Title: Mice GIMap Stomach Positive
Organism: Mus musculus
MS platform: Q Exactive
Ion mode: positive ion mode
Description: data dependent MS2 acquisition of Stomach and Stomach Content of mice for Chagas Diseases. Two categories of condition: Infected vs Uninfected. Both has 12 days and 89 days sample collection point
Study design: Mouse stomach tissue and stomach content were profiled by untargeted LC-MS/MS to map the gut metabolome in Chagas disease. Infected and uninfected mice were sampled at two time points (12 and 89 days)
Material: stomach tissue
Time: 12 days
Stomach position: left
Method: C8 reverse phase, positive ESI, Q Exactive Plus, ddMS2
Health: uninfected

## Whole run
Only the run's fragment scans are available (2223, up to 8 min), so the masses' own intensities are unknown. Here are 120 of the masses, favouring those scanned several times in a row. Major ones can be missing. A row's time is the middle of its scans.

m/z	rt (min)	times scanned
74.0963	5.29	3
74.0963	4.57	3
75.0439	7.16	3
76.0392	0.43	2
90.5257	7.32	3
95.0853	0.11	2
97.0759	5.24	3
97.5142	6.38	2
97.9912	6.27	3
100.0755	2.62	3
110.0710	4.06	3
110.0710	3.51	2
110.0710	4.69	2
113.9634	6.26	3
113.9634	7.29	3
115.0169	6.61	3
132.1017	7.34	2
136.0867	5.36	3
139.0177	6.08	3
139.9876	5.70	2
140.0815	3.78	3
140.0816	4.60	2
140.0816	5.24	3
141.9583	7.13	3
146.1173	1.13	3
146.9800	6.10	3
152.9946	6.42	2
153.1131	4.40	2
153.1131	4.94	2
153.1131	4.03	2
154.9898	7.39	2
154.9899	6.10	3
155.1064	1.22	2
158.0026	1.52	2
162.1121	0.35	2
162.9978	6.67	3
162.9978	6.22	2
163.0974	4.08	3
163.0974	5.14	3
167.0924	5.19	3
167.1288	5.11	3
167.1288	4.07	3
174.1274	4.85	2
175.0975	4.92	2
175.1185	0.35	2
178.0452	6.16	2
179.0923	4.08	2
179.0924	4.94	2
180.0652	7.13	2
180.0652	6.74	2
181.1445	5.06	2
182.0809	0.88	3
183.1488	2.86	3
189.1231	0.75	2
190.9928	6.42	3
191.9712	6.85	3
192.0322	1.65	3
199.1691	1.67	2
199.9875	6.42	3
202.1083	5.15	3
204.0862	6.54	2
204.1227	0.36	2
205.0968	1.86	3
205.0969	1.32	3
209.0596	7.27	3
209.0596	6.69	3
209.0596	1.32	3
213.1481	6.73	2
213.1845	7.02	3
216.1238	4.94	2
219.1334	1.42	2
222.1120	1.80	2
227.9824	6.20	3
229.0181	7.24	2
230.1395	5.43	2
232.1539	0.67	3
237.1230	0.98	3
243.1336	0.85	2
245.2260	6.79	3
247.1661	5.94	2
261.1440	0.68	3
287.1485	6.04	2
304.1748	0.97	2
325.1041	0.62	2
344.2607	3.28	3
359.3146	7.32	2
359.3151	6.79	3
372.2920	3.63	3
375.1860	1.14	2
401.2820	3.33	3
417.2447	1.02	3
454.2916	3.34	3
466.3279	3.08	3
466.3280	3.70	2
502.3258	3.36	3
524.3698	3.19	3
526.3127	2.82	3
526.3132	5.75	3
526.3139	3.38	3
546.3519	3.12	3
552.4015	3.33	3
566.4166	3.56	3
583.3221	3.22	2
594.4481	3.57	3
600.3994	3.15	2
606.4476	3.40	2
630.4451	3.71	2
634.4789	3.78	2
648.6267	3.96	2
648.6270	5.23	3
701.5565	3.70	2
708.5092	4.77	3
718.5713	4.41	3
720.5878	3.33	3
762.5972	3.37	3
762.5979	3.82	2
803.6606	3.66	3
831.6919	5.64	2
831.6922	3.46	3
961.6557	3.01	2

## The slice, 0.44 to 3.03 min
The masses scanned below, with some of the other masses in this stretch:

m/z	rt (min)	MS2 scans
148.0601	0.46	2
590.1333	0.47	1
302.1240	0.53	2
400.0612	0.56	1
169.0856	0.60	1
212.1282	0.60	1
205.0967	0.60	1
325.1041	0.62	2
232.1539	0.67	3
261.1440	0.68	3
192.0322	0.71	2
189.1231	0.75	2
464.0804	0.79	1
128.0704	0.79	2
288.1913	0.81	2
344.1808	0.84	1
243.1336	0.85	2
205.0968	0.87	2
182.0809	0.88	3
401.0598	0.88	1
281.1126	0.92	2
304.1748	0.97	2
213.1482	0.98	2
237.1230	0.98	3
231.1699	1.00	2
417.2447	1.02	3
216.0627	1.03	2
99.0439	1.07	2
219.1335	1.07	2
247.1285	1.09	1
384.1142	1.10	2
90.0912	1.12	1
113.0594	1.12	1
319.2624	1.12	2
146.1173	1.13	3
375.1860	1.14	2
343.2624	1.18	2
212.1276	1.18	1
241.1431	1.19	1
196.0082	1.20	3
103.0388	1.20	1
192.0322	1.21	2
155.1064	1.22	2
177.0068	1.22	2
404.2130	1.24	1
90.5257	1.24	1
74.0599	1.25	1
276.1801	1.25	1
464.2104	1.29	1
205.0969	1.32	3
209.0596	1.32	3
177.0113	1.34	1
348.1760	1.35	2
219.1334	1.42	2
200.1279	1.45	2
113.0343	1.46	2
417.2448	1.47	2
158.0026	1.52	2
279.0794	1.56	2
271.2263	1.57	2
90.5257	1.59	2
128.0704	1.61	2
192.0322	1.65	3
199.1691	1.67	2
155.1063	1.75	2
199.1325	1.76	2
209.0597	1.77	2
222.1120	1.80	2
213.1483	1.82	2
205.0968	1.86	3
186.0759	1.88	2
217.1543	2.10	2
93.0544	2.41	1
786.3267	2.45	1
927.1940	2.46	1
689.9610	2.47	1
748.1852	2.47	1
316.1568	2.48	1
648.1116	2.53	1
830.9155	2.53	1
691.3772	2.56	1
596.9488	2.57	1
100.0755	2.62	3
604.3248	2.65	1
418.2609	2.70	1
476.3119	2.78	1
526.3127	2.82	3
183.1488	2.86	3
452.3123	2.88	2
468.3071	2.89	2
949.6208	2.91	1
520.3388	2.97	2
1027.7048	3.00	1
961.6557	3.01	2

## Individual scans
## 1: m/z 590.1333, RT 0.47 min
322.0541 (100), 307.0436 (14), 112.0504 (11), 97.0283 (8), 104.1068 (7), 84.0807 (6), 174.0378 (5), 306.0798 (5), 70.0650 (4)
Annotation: Small ions: 112.0504 C4H6N3O+, 104.1068 C5H14NO+, 97.0283 C5H5O2+, 84.0807 C5H10N+.

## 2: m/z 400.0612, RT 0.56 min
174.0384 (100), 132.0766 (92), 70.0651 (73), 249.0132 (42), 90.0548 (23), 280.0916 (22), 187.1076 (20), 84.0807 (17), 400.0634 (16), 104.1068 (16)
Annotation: Small ions: 104.1068 C5H14NO+, 90.0548 C3H8NO2+, 84.0807 C5H10N+, 70.0651 C4H8N+. Often a marker: 104.1068 (choline), 84.0807 (lysine or pipecolate immonium), 70.0651 (proline immonium); isomers are possible.

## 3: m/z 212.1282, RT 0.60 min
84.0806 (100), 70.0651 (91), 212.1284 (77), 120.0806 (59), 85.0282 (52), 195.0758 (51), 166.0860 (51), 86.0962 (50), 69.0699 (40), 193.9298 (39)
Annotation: Losses from the precursor: C2H6O to 166.0860. Candidate ion formulas, none certain: C11H18NO3+, score 0.54. Under C11H18NO3+: peaks explained: 166.0860 C9H12NO2+, 120.0806 C8H10N+, 86.0962 C5H12N+, 85.0282 C4H5O2+, 84.0806 C5H10N+, 70.0651 C4H8N+, 69.0699 C5H9+.

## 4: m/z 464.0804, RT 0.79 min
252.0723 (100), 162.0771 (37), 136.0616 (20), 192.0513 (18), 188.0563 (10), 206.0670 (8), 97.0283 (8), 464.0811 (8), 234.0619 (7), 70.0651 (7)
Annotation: [M+H]+ of 2-[[9-[(2S,3S,4R,5R)-3,4-dihydroxy-5-(phosphonooxymethyl)oxolan-2-yl]purin-6-yl]amino]butanedioic acid (C14H18N5O11P); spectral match. C(OP(=O)(O)O)C1OC(n2cnc3c(NC(CC(=O)O)C(=O)O)ncnc32)C(O)C1O.
Peaks: m/z 97.0283 C5H5O2+; m/z 136.0616 C5H6N5+ protonated adenine; m/z 162.0771 C7H8N5+; m/z 188.0563 C8H6N5O+; m/z 192.0513 C7H6N5O2+; m/z 206.0670 C8H8N5O2+; m/z 234.0619 C9H8N5O3+; m/z 252.0723 C9H10N5O4+ from *n1cnc2c(NC(CC(=O)O)C(=O)O)ncnc21; m/z 464.0811 precursor

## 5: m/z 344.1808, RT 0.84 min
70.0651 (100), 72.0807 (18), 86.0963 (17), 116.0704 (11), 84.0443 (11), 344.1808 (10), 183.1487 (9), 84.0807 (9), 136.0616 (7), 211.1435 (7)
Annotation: C15H26N3O6+; most likely C15H25N3O6 as [M+H]+. No structure assigned. Class: Carboxylic acids and derivatives.
Peaks: m/z 70.0651 C4H8N+; m/z 72.0807 C4H10N+; m/z 84.0443 C4H6NO+; m/z 84.0807 C5H10N+; m/z 86.0963 C5H12N+; m/z 116.0704 C5H10NO2+; m/z 183.1487 C10H19N2O+; m/z 211.1435 C11H19N2O2+; m/z 344.1808 precursor
Candidates for C15H25N3O6 [M+H]+, with the chance of each: Glu-Val-Pro, CC(C)C(NC(=O)C(N)CCC(=O)O)C(=O)N1CCCC1C(=O)O (51%); Val-Glu-Pro, CC(C)C(N)C(=O)NC(CCC(=O)O)C(=O)N1CCCC1C(=O)O (4%); Pro-Glu-Val, CC(C)C(NC(=O)C(CCC(=O)O)NC(=O)C1CCCN1)C(=O)O (4%); other (41%)

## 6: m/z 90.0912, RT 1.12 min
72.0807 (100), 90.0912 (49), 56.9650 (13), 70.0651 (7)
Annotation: [M+H]+ of C4H11NO; a weak lead is Dimethylethanolamine, CN(C)CCO or something close to it. Class: Organonitrogen compounds.
Peaks: m/z 72.0807 C4H10N+; m/z 90.0912 precursor
Candidates for C4H11NO [M+H]+, with the chance of each: Dimethylethanolamine, CN(C)CCO (49%); other (51%)

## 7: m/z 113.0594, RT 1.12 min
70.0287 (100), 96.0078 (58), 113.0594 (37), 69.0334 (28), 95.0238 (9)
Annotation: C6H9O2+; most likely C6H8O2 as [M+H]+. No structure assigned.

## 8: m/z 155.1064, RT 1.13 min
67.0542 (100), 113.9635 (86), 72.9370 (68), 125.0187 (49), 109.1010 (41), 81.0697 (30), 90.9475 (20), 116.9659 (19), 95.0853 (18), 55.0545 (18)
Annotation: C9H15O2+; most likely C9H14O2 as [M+H]+. No structure assigned.

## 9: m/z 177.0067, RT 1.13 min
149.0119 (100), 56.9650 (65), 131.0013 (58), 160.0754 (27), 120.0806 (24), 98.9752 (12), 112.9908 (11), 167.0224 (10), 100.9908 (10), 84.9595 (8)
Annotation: Probably not a sample metabolite as such: calcium adduct ion, CaC4H9O5+.

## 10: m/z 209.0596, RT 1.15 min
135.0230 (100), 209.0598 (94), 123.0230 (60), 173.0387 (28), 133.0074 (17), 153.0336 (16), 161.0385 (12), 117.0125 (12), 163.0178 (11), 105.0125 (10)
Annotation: Precursor ion composition C14H9O2+; no structure assigned.

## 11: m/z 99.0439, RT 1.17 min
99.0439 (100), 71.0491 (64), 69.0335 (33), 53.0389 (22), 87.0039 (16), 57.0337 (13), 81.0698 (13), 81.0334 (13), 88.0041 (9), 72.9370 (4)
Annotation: Tentative composition C5H7O2+. Possibly formed in the source.
Peaks: m/z 53.0389 C4H5+; m/z 57.0337 C3H5O+; m/z 69.0335 C4H5O+; m/z 71.0491 C4H7O+; m/z 81.0334 C5H5O+; m/z 99.0439 precursor

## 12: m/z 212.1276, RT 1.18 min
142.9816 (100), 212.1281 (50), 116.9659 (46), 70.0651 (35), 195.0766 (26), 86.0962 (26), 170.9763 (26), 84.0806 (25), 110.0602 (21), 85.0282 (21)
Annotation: The ion is C11H18NO3+. Another ion of the same compound would help confirm this.

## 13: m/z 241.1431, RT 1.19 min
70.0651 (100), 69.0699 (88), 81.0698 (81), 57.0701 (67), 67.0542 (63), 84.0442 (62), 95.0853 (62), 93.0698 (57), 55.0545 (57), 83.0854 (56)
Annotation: Losses from the precursor: C6H10O4 to 95.0853. Small ions: 95.0853 C7H11+, 93.0698 C7H9+, 83.0854 C6H11+, 81.0698 C6H9+, 70.0651 C4H8N+, 69.0699 C5H9+, 67.0542 C5H7+, 57.0701 C4H9+, 55.0545 C4H7+. Often a marker: 70.0651 (proline immonium); isomers are possible.

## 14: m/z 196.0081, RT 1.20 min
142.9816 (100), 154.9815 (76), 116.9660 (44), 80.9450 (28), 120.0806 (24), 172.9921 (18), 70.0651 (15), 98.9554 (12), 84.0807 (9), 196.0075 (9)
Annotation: Likely metal adduct ion.

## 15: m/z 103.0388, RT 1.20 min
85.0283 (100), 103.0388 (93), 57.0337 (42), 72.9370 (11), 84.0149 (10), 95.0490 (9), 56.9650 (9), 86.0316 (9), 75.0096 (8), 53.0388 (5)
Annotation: Tentative composition C4H7O3+.
Peaks: m/z 57.0337 C3H5O+; m/z 85.0283 C4H5O2+; m/z 103.0388 precursor

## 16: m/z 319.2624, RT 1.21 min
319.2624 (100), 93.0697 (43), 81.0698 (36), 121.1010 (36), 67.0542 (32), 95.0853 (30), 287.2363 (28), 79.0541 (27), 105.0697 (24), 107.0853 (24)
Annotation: Losses from the precursor: CH4O to 287.2363. Small ions: 121.1010 C9H13+, 107.0853 C8H11+, 105.0697 C8H9+, 95.0853 C7H11+, 93.0697 C7H9+, 81.0698 C6H9+, 79.0541 C6H7+, 67.0542 C5H7+.

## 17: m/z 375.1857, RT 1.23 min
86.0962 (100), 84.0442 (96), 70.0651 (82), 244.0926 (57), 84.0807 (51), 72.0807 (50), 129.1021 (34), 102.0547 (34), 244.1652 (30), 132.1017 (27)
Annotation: [M+H]+ of C15H26N4O7; a weak lead is Asn-Glu-Ile, CCC(C)C(NC(=O)C(CCC(=O)O)NC(=O)C(N)CC(N)=O)C(=O)O or something close to it. Class: Polypeptides.
Peaks: m/z 70.0651 C4H8N+; m/z 72.0807 C4H10N+; m/z 84.0442 C4H6NO+; m/z 84.0807 C5H10N+; m/z 86.0962 C5H12N+; m/z 102.0547 C4H8NO2+; m/z 129.1021 C6H13N2O+; m/z 132.1017 C6H14NO2+; m/z 244.0926 C9H14N3O5+; m/z 244.1652 C11H22N3O3+
Candidates for C15H26N4O7 [M+H]+, with the chance of each: Asn-Glu-Ile, CCC(C)C(NC(=O)C(CCC(=O)O)NC(=O)C(N)CC(N)=O)C(=O)O (34%); Asn-Glu-Leu, CC(C)CC(NC(=O)C(CCC(=O)O)NC(=O)C(N)CC(N)=O)C(=O)O (3%); other (63%)

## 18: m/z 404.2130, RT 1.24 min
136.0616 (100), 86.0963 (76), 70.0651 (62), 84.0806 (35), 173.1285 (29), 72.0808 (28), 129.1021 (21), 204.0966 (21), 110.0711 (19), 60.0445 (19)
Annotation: C16H30N5O7+; most likely C16H29N5O7 as [M+H]+. No structure assigned. This scan alone may not settle the call.
Peaks: m/z 60.0445 C2H6NO+; m/z 70.0651 C4H8N+; m/z 72.0808 C4H10N+; m/z 84.0806 C5H10N+; m/z 86.0963 C5H12N+; m/z 110.0711 C5H8N3+; m/z 129.1021 C6H13N2O+; m/z 136.0616 C5H6N5+; m/z 173.1285 C8H17N2O2+; m/z 204.0966 C7H14N3O4+
Candidates for C16H29N5O7 [M+H]+, with the chance of each: CC(NC(=O)C(NC(=O)CNC(=O)C(NC(=O)CN)C(C)C)C(C)O)C(=O)O (in silico) (13%); other (87%)

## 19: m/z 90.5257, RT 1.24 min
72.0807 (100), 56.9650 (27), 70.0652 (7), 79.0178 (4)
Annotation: Unknown.

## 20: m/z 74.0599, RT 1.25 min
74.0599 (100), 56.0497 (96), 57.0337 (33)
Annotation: The ion is C3H8NO+. Possibly formed in the source.
Peaks: m/z 56.0497 C3H6N+; m/z 57.0337 C3H5O+; m/z 74.0599 precursor

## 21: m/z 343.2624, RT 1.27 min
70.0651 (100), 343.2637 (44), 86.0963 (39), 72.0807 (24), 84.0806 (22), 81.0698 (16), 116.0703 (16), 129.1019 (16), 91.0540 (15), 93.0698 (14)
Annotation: Small ions: 129.1019 C6H13N2O+, 116.0703 C5H10NO2+, 93.0698 C7H9+, 91.0540 C7H7+, 86.0963 C5H12N+, 84.0806 C5H10N+, 81.0698 C6H9+, 72.0807 C4H10N+, 70.0651 C4H8N+. Often a marker: 91.0540 (benzyl or tropylium), 86.0963 (leucine or isoleucine immonium), 84.0806 (lysine or pipecolate immonium); isomers are possible.

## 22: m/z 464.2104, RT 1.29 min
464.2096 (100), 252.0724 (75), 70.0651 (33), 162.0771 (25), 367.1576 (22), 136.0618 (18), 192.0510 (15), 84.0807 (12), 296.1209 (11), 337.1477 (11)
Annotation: C19H31N5NaO7+; most likely C19H31N5O7 as [M+Na]+. No structure assigned. Class: Polypeptides. This scan alone may not settle the call.
Peaks: m/z 70.0651 C4H8N+; m/z 84.0807 C5H10N+; m/z 136.0618 C5H6N5+; m/z 162.0771 C7H8N5+; m/z 192.0510 C7H6N5O2+; m/z 252.0724 C9H10N5O4+; m/z 296.1209 C11H19N3NaO5+; m/z 337.1477 C13H22N4NaO5+; m/z 367.1576 C14H24N4NaO6+; m/z 464.2096 precursor
Candidates for C19H31N5O7 [M+Na]+, with the chance of each: CC(NC(=O)C1CCCN1C(=O)C(C)NC(=O)C(N)CO)C(=O)N1CCCC1C(=O)O (in silico) (17%); other (83%)

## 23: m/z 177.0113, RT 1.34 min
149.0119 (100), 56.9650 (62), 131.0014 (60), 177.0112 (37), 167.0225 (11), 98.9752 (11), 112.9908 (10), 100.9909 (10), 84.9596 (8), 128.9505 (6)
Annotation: Tentative composition C8H5N2OS+. Possibly formed in the source. Some main peaks are unassigned, so the spectrum may be mixed.

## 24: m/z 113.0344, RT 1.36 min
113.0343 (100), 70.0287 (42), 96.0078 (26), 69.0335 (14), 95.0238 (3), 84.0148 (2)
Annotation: [M+H]+ of C4H4N2O2; a weak lead is Uracil, O=c1cc[nH]c(=O)[nH]1 or something close to it. Class: Diazines.
Peaks: m/z 70.0287 C3H4NO+; m/z 95.0238 C4H3N2O+; m/z 96.0078 C4H2NO2+; m/z 113.0343 precursor
Candidates for C4H4N2O2 [M+H]+, with the chance of each: Uracil, O=c1cc[nH]c(=O)[nH]1 (40%); other (60%)

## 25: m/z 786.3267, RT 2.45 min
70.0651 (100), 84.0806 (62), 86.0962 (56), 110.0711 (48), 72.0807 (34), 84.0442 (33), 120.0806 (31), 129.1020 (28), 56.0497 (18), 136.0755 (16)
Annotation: Small ions: 136.0755 C8H10NO+, 129.1020 C6H13N2O+, 120.0806 C8H10N+, 110.0711 C5H8N3+, 86.0962 C5H12N+, 84.0806 C5H10N+, 84.0442 C4H6NO+, 72.0807 C4H10N+, 70.0651 C4H8N+, 56.0497 C3H6N+. Often a marker: 136.0755 (tyrosine immonium), 120.0806 (phenylalanine immonium), 110.0711 (histidine immonium); isomers are possible.

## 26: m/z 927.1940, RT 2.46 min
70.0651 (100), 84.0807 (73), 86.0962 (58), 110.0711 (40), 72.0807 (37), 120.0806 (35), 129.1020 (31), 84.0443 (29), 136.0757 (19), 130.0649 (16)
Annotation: Small ions: 136.0757 C8H10NO+, 130.0649 C9H8N+, 129.1020 C6H13N2O+, 120.0806 C8H10N+, 110.0711 C5H8N3+, 86.0962 C5H12N+, 84.0807 C5H10N+, 84.0443 C4H6NO+, 72.0807 C4H10N+, 70.0651 C4H8N+. Often a marker: 136.0757 (tyrosine immonium), 130.0649 (indole methylene), 120.0806 (phenylalanine immonium); isomers are possible.

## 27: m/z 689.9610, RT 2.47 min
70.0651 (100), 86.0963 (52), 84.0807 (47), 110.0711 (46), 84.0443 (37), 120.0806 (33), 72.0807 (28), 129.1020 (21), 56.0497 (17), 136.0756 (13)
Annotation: Small ions: 136.0756 C8H10NO+, 129.1020 C6H13N2O+, 120.0806 C8H10N+, 110.0711 C5H8N3+, 86.0963 C5H12N+, 84.0807 C5H10N+, 84.0443 C4H6NO+, 72.0807 C4H10N+, 70.0651 C4H8N+, 56.0497 C3H6N+. Often a marker: 120.0806 (phenylalanine immonium), 110.0711 (histidine immonium), 86.0963 (leucine or isoleucine immonium); isomers are possible.

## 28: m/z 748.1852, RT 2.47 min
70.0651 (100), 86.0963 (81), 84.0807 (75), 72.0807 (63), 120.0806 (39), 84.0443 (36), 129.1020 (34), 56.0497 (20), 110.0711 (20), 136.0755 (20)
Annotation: Small ions: 136.0755 C8H10NO+, 129.1020 C6H13N2O+, 120.0806 C8H10N+, 110.0711 C5H8N3+, 86.0963 C5H12N+, 84.0807 C5H10N+, 84.0443 C4H6NO+, 72.0807 C4H10N+, 70.0651 C4H8N+, 56.0497 C3H6N+. Often a marker: 136.0755 (tyrosine immonium), 120.0806 (phenylalanine immonium), 110.0711 (histidine immonium); isomers are possible.

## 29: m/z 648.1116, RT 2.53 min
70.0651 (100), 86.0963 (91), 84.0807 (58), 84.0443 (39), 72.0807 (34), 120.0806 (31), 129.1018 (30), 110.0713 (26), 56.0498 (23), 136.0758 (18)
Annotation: Small ions: 136.0758 C8H10NO+, 129.1018 C6H13N2O+, 120.0806 C8H10N+, 110.0713 C5H8N3+, 86.0963 C5H12N+, 84.0807 C5H10N+, 84.0443 C4H6NO+, 72.0807 C4H10N+, 70.0651 C4H8N+, 56.0498 C3H6N+. Often a marker: 136.0758 (tyrosine immonium), 120.0806 (phenylalanine immonium), 110.0713 (histidine immonium); isomers are possible.

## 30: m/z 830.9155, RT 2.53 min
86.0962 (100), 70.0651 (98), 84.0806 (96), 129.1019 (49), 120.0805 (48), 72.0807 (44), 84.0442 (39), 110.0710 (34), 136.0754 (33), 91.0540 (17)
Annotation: Small ions: 136.0754 C8H10NO+, 129.1019 C6H13N2O+, 120.0805 C8H10N+, 110.0710 C5H8N3+, 91.0540 C7H7+, 86.0962 C5H12N+, 84.0806 C5H10N+, 84.0442 C4H6NO+, 72.0807 C4H10N+, 70.0651 C4H8N+. Often a marker: 136.0754 (tyrosine immonium), 120.0805 (phenylalanine immonium), 110.0710 (histidine immonium); isomers are possible.

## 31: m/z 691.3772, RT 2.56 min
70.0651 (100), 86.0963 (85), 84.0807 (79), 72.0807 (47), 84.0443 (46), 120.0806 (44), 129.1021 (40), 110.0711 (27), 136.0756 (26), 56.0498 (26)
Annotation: Small ions: 136.0756 C8H10NO+, 129.1021 C6H13N2O+, 120.0806 C8H10N+, 110.0711 C5H8N3+, 86.0963 C5H12N+, 84.0807 C5H10N+, 84.0443 C4H6NO+, 72.0807 C4H10N+, 70.0651 C4H8N+, 56.0498 C3H6N+. Often a marker: 136.0756 (tyrosine immonium), 120.0806 (phenylalanine immonium), 110.0711 (histidine immonium); isomers are possible.

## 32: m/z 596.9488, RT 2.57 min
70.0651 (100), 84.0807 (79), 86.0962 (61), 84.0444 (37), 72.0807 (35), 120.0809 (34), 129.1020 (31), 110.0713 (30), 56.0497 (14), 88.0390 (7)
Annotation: Small ions: 129.1020 C6H13N2O+, 120.0809 C8H10N+, 110.0713 C5H8N3+, 88.0390 C3H6NO2+, 86.0962 C5H12N+, 84.0807 C5H10N+, 84.0444 C4H6NO+, 72.0807 C4H10N+, 70.0651 C4H8N+, 56.0497 C3H6N+. Often a marker: 120.0809 (phenylalanine immonium), 110.0713 (histidine immonium), 86.0962 (leucine or isoleucine immonium); isomers are possible.

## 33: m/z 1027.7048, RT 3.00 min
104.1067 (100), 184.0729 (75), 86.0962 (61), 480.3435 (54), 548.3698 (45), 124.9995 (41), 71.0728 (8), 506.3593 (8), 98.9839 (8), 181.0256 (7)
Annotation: Small ions: 104.1067 C5H14NO+, 86.0962 C5H12N+. Often a marker: 104.1067 (choline); isomers are possible.

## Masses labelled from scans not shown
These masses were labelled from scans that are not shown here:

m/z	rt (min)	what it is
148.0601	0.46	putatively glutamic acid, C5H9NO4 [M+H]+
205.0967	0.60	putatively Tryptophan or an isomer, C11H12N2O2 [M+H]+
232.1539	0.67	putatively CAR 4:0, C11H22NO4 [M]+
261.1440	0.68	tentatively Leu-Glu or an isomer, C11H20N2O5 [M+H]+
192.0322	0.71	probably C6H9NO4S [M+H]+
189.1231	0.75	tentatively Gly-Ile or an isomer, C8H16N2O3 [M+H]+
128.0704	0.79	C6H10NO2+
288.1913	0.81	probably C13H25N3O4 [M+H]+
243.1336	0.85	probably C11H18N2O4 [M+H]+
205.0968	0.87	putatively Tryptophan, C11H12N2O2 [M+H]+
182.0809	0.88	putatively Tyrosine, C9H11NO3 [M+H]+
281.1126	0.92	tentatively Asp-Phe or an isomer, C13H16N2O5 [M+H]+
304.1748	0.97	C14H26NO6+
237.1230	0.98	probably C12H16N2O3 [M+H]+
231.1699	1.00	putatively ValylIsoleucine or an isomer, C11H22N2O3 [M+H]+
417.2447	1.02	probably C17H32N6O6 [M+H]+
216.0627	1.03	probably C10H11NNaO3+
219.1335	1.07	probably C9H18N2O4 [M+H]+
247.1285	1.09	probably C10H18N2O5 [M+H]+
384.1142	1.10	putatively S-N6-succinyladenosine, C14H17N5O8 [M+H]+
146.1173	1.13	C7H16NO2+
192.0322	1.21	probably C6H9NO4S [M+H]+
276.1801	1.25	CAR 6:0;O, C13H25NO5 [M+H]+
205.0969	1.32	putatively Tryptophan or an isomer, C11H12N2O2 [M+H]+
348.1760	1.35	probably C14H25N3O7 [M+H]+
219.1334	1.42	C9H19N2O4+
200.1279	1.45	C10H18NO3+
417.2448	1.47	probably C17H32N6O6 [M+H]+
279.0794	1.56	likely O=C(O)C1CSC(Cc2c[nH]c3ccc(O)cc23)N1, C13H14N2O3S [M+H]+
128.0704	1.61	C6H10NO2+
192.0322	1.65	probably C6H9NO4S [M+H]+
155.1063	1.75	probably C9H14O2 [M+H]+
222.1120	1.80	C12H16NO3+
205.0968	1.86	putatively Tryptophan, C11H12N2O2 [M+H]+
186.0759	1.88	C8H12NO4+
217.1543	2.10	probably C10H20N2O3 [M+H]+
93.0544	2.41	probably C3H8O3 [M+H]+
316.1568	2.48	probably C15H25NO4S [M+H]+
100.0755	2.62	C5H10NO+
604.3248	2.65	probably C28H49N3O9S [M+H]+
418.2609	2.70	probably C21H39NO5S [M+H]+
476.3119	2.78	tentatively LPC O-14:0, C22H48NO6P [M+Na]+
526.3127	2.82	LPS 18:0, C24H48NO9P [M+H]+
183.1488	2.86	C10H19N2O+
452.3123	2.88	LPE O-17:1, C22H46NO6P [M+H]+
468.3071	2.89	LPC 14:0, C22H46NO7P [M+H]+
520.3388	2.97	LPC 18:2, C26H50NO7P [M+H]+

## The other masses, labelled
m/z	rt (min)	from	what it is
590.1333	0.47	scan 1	unassigned
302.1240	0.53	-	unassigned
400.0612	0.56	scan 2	unassigned
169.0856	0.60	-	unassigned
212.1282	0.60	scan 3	unassigned
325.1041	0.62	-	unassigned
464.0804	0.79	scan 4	putatively 2-[[9-[(2S,3S,4R,5R)-3,4-dihydroxy-5-(phosphonooxymethyl)oxolan-2-yl]purin-6-yl]amino]butanedioic acid, C14H18N5O11P [M+H]+
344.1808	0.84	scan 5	probably C15H25N3O6 [M+H]+
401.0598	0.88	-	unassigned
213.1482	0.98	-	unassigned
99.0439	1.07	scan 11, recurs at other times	tentatively C5H7O2+ (perhaps background, or a peak's tail)
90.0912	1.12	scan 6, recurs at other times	tentatively Dimethylethanolamine or an isomer, C4H11NO [M+H]+ (perhaps background, or a peak's tail)
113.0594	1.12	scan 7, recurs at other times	probably C6H8O2 [M+H]+ (perhaps background, or a peak's tail)
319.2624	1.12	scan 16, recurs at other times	unassigned (perhaps background, or a peak's tail)
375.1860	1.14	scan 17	tentatively Asn-Glu-Ile or an isomer, C15H26N4O7 [M+H]+
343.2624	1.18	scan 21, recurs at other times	unassigned (perhaps background, or a peak's tail)
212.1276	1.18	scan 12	probably C11H18NO3+
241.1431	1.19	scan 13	unassigned
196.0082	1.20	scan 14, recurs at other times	probably a metal adduct ion (perhaps background, or a peak's tail)
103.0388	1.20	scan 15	tentatively C4H7O3+
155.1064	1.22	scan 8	probably C9H14O2 [M+H]+
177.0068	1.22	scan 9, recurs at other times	probably a calcium adduct ion (perhaps background, or a peak's tail)
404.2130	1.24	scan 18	probably C16H29N5O7 [M+H]+
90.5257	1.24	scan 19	unassigned
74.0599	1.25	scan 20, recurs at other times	C3H8NO+ (perhaps background, or a peak's tail)
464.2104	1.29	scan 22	probably C19H31N5O7 [M+Na]+
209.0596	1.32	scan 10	C14H9O2+
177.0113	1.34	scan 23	tentatively C8H5N2OS+ (the spectrum may be mixed)
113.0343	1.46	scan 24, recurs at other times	tentatively Uracil or an isomer, C4H4N2O2 [M+H]+ (perhaps background, or a peak's tail)
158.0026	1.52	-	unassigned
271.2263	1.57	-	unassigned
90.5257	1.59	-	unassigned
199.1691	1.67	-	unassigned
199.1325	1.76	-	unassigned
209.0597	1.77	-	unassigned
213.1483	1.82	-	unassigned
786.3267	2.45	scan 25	unassigned
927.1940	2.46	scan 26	unassigned
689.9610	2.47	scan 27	unassigned
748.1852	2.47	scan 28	unassigned
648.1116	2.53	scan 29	unassigned
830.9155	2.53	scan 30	unassigned
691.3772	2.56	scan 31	unassigned
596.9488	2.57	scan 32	unassigned
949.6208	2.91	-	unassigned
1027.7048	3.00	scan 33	unassigned
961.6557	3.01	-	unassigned